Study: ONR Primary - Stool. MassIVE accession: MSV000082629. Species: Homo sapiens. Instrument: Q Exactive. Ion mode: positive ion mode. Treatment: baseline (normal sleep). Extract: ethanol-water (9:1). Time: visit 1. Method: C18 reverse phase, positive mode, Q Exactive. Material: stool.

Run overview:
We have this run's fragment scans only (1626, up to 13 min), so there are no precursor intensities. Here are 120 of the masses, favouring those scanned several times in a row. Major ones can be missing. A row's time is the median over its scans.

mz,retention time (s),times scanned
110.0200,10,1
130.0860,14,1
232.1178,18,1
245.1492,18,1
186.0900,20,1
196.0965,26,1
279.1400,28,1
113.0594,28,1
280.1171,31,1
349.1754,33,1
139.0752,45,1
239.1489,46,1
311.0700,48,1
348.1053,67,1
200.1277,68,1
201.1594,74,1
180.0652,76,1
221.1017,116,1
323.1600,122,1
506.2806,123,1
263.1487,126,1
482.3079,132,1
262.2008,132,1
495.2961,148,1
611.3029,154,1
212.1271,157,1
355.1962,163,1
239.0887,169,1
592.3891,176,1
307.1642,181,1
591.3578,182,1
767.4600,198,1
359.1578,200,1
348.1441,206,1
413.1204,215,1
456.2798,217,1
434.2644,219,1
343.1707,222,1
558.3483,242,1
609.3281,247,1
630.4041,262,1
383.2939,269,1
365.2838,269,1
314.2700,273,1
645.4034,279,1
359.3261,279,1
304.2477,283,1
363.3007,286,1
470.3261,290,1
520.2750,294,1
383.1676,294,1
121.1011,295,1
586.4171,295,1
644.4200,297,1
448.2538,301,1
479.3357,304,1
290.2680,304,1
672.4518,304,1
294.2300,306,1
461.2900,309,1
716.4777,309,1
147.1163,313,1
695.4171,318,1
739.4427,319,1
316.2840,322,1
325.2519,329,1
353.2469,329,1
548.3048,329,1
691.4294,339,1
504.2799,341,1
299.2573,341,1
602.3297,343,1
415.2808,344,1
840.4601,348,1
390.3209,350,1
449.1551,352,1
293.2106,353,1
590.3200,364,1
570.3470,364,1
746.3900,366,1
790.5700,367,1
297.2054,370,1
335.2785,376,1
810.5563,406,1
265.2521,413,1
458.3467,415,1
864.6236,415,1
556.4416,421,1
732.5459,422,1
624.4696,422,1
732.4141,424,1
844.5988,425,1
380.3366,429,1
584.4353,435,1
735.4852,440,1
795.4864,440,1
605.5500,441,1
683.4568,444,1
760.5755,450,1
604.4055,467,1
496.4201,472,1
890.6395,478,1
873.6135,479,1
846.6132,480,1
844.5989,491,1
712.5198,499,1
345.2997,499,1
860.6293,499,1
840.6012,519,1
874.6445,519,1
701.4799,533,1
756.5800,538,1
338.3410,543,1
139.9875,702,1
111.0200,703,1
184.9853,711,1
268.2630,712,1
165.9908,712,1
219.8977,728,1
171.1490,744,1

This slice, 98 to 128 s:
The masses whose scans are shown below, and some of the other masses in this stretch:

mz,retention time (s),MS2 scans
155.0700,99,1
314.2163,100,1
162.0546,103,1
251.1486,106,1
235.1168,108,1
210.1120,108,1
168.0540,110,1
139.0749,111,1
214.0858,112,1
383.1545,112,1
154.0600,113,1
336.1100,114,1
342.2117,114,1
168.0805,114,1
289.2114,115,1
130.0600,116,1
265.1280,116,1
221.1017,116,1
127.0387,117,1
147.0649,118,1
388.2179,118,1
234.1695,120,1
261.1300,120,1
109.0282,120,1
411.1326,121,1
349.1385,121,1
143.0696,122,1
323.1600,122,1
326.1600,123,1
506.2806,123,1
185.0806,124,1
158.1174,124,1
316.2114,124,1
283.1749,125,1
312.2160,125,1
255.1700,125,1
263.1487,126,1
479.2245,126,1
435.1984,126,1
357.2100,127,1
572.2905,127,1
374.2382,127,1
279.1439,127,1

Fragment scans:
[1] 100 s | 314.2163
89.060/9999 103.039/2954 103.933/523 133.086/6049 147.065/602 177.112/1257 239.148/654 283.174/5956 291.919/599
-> Likely formula C13H28O7 ([M+NH4]+, ion C13H32NO7+).
Fragment ions: 283.174 C12H27O7+; 239.148 C10H23O6+; 147.065 C6H11O4+; 103.039 C4H7O3+; 89.060 C4H9O2+
Possible structures for C13H28O7 [M+NH4]+ (probability): hexaethylene glycol monomethyl ether, COCCOCCOCCOCCOCCOCCO 0.46; not listed 0.54

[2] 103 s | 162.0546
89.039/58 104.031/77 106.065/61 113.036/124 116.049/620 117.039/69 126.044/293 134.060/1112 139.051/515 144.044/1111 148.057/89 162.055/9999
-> Likely formula C9H7NO2 ([M+H]+, ion C9H8NO2+). Class: Quinolines and derivatives.
Fragment ions: 162.055 precursor; 144.044 C9H6NO+; 134.060 C8H8NO+; 116.049 C8H6N+; 106.065 C7H8N+; 89.039 C7H5+

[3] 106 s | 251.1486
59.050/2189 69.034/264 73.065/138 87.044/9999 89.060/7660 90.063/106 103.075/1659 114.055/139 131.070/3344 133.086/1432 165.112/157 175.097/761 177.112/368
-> Likely formula C11H22O6 ([M+H]+, ion C11H23O6+).
Fragment ions: 175.097 C8H15O4+; 131.070 C6H11O3+; 103.075 C5H11O2+; 89.060 C4H9O2+; 87.044 C4H7O2+; 59.050 C3H7O+
Possible structures for C11H22O6 [M+H]+ (probability): methyl 3-[2-[2-(2-methoxyethoxy)ethoxy]ethoxy]propanoate, COCCOCCOCCOCCC(=O)OC 0.15; not listed 0.85

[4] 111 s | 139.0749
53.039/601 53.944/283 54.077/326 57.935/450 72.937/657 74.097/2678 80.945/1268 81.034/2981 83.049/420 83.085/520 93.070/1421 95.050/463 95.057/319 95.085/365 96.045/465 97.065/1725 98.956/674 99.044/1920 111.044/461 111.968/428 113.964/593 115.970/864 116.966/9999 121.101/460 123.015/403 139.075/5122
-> Likely formula C8H10O2 ([M+H]+, ion C8H11O2+). Much of the strong signal is not assigned to this ion.

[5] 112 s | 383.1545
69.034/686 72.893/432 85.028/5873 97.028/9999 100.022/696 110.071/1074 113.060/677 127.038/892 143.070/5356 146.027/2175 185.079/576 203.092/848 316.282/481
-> Composition C15H27O11+; not identified further.
Fragment ions: 203.092 C9H15O5+; 143.070 C7H11O3+; 127.038 C6H7O3+; 113.060 C6H9O2+; 97.028 C5H5O2+; 85.028 C4H5O2+; 69.034 C4H5O+

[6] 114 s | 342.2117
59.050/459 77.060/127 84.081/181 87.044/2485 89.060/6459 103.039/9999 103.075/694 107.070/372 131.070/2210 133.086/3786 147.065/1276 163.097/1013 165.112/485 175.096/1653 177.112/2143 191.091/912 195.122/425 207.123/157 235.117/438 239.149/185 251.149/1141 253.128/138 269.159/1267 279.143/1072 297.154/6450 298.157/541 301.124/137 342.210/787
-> [M+NH4]+ of C14H28O8; a weak lead is CCOC(=O)COCCOCCOCCOCCOCCO or something close to it.
Fragment ions: 342.210 precursor; 297.154 C12H25O8+; 279.143 C12H23O7+; 269.159 C11H25O7+; 251.149 C11H23O6+; 195.122 C8H19O5+; 177.112 C8H17O4+; 175.096 C8H15O4+; 165.112 C7H17O4+; 163.097 C7H15O4+; 147.065 C6H11O4+; 131.070 C6H11O3+; 103.075 C5H11O2+; 103.039 C4H7O3+; 89.060 C4H9O2+; 87.044 C4H7O2+; 59.050 C3H7O+
Possible structures for C14H28O8 [M+NH4]+ (probability): CCOC(=O)COCCOCCOCCOCCOCCO 0.42; not listed 0.58

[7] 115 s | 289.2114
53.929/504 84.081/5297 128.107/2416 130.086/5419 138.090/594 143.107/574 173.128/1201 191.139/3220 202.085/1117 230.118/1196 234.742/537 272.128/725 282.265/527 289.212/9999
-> Likely formula C14H28N2O4 ([M+H]+, ion C14H29N2O4+). Class: Carboxylic acids and derivatives.
Fragment ions: 289.212 precursor; 191.139 C8H19N2O3+; 173.128 C8H17N2O2+; 143.107 C8H15O2+; 130.086 C6H12NO2+; 128.107 C7H14NO+; 84.081 C5H10N+

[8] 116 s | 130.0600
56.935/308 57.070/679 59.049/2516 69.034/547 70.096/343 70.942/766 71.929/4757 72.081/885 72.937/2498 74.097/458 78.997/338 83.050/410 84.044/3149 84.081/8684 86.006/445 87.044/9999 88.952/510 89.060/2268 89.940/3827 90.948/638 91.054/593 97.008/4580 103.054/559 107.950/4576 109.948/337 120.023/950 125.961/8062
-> Low-mass fragments fit 87.044 C4H7O2+, 84.044 C4H6NO+, 59.049 C3H7O+. Possible markers: 84.044 (glutamate or glutamine fragment).

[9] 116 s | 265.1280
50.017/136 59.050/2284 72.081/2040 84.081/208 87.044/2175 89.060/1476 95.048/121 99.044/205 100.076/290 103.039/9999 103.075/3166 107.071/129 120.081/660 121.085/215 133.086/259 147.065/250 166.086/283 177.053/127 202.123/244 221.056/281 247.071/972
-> Composition C11H21O7+; not identified further.
Fragment ions: 103.075 C5H11O2+; 103.039 C4H7O3+; 89.060 C4H9O2+; 87.044 C4H7O2+; 59.050 C3H7O+
Possible structures for C11H20O7 [M+H]+ (probability): 1,3,6,9,12,15-hexaoxacycloheptadecan-4-one, O=C1COCCOCCOCCOCCOCO1 0.06; 1,3,6,9,12,15-hexaoxacycloheptadecan-2-one, O=C1OCCOCCOCCOCCOCCO1 0.04; not listed 0.90

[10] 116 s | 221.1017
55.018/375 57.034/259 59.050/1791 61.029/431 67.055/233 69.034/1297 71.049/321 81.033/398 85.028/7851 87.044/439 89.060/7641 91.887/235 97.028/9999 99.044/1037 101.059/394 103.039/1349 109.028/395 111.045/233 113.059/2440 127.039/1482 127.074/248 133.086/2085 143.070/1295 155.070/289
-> Composition C9H17O6+; not identified further.
Fragment ions: 143.070 C7H11O3+; 127.039 C6H7O3+; 113.059 C6H9O2+; 103.039 C4H7O3+; 99.044 C5H7O2+; 97.028 C5H5O2+; 89.060 C4H9O2+; 87.044 C4H7O2+; 85.028 C4H5O2+; 69.034 C4H5O+; 61.029 C2H5O2+; 59.050 C3H7O+

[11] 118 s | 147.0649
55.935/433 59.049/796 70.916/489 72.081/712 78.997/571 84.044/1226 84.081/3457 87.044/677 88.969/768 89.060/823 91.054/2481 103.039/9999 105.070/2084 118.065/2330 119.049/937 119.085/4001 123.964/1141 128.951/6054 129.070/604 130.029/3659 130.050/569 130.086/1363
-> Low-mass fragments fit 103.039 C4H7O3+, 89.060 C4H9O2+, 87.044 C4H7O2+, 84.081 C5H10N+, 84.044 C4H6NO+, 59.049 C3H7O+. Possible markers: 84.081 (lysine or pipecolate immonium).

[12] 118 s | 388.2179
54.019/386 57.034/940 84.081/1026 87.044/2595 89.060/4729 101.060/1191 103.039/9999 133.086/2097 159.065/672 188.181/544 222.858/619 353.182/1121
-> Probably not a sample metabolite as such: magnesium adduct ion, MgC17H34NO7+.

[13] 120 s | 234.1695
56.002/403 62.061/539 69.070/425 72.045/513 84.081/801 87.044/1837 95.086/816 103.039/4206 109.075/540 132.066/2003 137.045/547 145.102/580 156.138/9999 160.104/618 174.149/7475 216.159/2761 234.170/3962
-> Likely formula C11H23NO4 ([M+H]+, ion C11H24NO4+).
Fragment ions: 234.170 precursor; 216.159 C11H22NO3+; 174.149 C9H20NO2+; 156.138 C9H18NO+; 145.102 C11H13+; 132.066 C5H10NO3+; 103.039 C4H7O3+; 95.086 C7H11+; 87.044 C4H7O2+; 84.081 C5H10N+; 72.045 C3H6NO+; 69.070 C5H9+; 62.061 C2H8NO+
Possible structures for C11H23NO4 [M+H]+ (probability): CCCCCC(O)C(CC(=O)O)NCCO (in silico) 0.10; not listed 0.90

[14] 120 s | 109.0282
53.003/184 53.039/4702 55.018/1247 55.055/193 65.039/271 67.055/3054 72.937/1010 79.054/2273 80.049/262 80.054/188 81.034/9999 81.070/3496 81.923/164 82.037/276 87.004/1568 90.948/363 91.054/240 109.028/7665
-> [M+H-H2O]+ of C6H6O3; a weak lead is 5-Hydroxymethyl-2-furancarboxaldehyde, O=Cc1ccc(CO)o1 or something close to it.
Fragment ions: 109.028 precursor; 81.034 C5H5O+; 55.018 C3H3O+; 53.039 C4H5+
Possible structures (probability): 5-Hydroxymethyl-2-furancarboxaldehyde, O=Cc1ccc(CO)o1 as [M+H-H2O]+ 0.13; 1,4-benzoquinone, O=C1C=CC(=O)C=C1 as [M+H]+ 0.04; not listed 0.83

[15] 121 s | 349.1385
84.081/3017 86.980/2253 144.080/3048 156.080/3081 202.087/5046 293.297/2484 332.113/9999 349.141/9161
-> Best ion formula, uncertain: C17H21N2O6+.
Fragment ions: 349.141 precursor; 332.113 C17H18NO6+; 202.087 C12H12NO2+; 156.080 C11H10N+; 144.080 C10H10N+; 84.081 C5H10N+

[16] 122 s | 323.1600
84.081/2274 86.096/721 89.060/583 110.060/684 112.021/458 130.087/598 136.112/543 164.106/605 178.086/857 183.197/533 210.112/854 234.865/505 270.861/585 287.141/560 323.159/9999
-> Tentative formulas, best first: C16H23N2O5+ 0.45. Low-mass fragments fit 136.112 C9H14N+, 110.060 C6H8NO+, 89.060 C4H9O2+, 86.096 C5H12N+, 84.081 C5H10N+. Possible markers: 89.060 (polyethylene glycol unit), 86.096 (leucine or isoleucine immonium), 84.081 (lysine or pipecolate immonium).

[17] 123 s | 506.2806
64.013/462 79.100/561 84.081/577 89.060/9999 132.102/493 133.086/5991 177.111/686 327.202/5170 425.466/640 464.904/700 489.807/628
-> Likely formula C20H40O13 ([M+NH4]+, ion C20H44NO13+). Class: Organooxygen compounds.
Fragment ions: 327.202 C14H31O8+; 177.111 C8H17O4+; 89.060 C4H9O2+
Possible structures for C20H40O13 [M+NH4]+ (probability): OCCOCCOCCOCCOCCOCCOCCOC1OC(CO)C(O)C(O)C1O (in silico) 0.20; not listed 0.80

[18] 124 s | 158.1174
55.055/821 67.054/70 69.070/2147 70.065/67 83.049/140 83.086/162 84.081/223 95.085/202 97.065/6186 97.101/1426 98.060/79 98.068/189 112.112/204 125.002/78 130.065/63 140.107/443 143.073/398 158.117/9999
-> Composition C8H16NO2+; not identified further.
Fragment ions: 158.117 precursor; 140.107 C8H14NO+; 97.101 C7H13+; 97.065 C6H9O+; 69.070 C5H9+; 55.055 C4H7+

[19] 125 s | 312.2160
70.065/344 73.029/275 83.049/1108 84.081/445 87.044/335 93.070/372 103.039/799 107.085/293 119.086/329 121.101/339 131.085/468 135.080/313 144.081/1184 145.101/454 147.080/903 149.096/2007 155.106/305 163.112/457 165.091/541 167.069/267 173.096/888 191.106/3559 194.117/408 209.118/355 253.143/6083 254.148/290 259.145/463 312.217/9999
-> Likely formula C17H30NO4 ([M]+, ion C17H30NO4+).
Fragment ions: 312.217 precursor; 253.143 C14H21O4+; 209.118 C12H17O3+; 194.117 C11H16NO2+; 165.091 C10H13O2+; 163.112 C11H15O+; 155.106 C9H15O2+; 149.096 C10H13O+; 147.080 C10H11O+; 145.101 C11H13+; 144.081 C10H10N+; 135.080 C9H11O+; 131.085 C10H11+; 121.101 C9H13+; 119.086 C9H11+; 107.085 C8H11+; 103.039 C4H7O3+; 93.070 C7H9+; 87.044 C4H7O2+; 84.081 C5H10N+; 83.049 C5H7O+; 73.029 C3H5O2+; 70.065 C4H8N+
Possible structures for C17H30NO4 [M]+ (probability): C[N+](C)(C)CCOC(=O)CC1CCC(=O)C1CC=CCCO (in silico) 0.11; not listed 0.89

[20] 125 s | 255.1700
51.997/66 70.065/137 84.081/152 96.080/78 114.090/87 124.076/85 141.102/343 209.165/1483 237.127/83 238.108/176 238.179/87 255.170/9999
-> Likely formula C13H22N2O3 ([M+H]+, ion C13H23N2O3+). Class: Carboxylic acids and derivatives.
Fragment ions: 255.170 precursor; 209.165 C12H21N2O+; 141.102 C7H13N2O+; 124.076 C7H10NO+; 114.090 C6H12NO+; 96.080 C6H10N+; 84.081 C5H10N+; 70.065 C4H8N+

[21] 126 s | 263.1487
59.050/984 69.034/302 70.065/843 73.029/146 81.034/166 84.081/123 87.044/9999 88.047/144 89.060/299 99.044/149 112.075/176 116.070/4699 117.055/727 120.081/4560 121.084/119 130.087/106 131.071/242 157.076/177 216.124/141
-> Low-mass fragments fit 120.081 C8H10N+, 117.055 C5H9O3+, 116.070 C5H10NO2+, 87.044 C4H7O2+, 70.065 C4H8N+, 59.050 C3H7O+. Possible markers: 120.081 (phenylalanine immonium).

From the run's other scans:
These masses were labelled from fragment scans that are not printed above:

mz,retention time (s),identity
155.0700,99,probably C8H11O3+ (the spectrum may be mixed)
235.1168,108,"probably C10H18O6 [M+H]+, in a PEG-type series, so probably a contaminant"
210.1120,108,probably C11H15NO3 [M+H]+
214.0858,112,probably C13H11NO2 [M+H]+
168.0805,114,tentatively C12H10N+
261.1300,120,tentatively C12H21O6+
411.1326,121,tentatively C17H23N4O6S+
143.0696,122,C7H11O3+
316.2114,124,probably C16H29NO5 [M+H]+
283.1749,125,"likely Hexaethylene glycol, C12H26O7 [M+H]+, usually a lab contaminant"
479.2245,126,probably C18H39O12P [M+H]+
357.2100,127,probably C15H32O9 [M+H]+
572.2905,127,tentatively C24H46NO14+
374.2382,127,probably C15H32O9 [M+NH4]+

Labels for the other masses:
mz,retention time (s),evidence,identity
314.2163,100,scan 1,probably C13H28O7 [M+NH4]+
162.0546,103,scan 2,probably C9H7NO2 [M+H]+
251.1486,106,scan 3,probably C11H22O6 [M+H]+
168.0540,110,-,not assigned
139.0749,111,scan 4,probably C8H10O2 [M+H]+ (the spectrum may be mixed)
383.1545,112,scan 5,C15H27O11+
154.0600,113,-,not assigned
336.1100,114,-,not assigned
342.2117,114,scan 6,"tentatively CCOC(=O)COCCOCCOCCOCCOCCO or an isomer, C14H28O8 [M+NH4]+, usually a lab contaminant"
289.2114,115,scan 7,probably C14H28N2O4 [M+H]+
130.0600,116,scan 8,not assigned
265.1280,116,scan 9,C11H21O7+
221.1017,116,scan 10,C9H17O6+
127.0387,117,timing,probably [M+H]+ of the molecule that gives 109.0282 (tentatively 5-Hydroxymethyl-2-furancarboxaldehyde or an isomer)
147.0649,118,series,"likely a PEG-type polymer or detergent, one of a series 44.026 Da apart in neutral mass"
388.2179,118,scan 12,probably a magnesium adduct ion
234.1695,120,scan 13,probably C11H23NO4 [M+H]+
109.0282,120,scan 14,"tentatively 5-Hydroxymethyl-2-furancarboxaldehyde or an isomer, C6H6O3 [M+H-H2O]+"
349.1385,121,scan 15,tentatively C17H21N2O6+
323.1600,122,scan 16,not assigned
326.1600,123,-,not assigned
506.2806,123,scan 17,probably C20H40O13 [M+NH4]+
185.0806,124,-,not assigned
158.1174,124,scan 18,C8H16NO2+
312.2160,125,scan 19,probably C17H30NO4 [M]+
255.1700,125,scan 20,probably C13H22N2O3 [M+H]+
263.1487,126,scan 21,not assigned
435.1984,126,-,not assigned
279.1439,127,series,"likely a PEG-type polymer or detergent, one of a series 44.026 Da apart in neutral mass"

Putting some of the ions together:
- At 120 s, 2 masses probably come from one molecule, tentatively 5-Hydroxymethyl-2-furancarboxaldehyde or an isomer (C6H6O3): 109.0282 [M+H-H2O]+ and 127.0387 [M+H]+.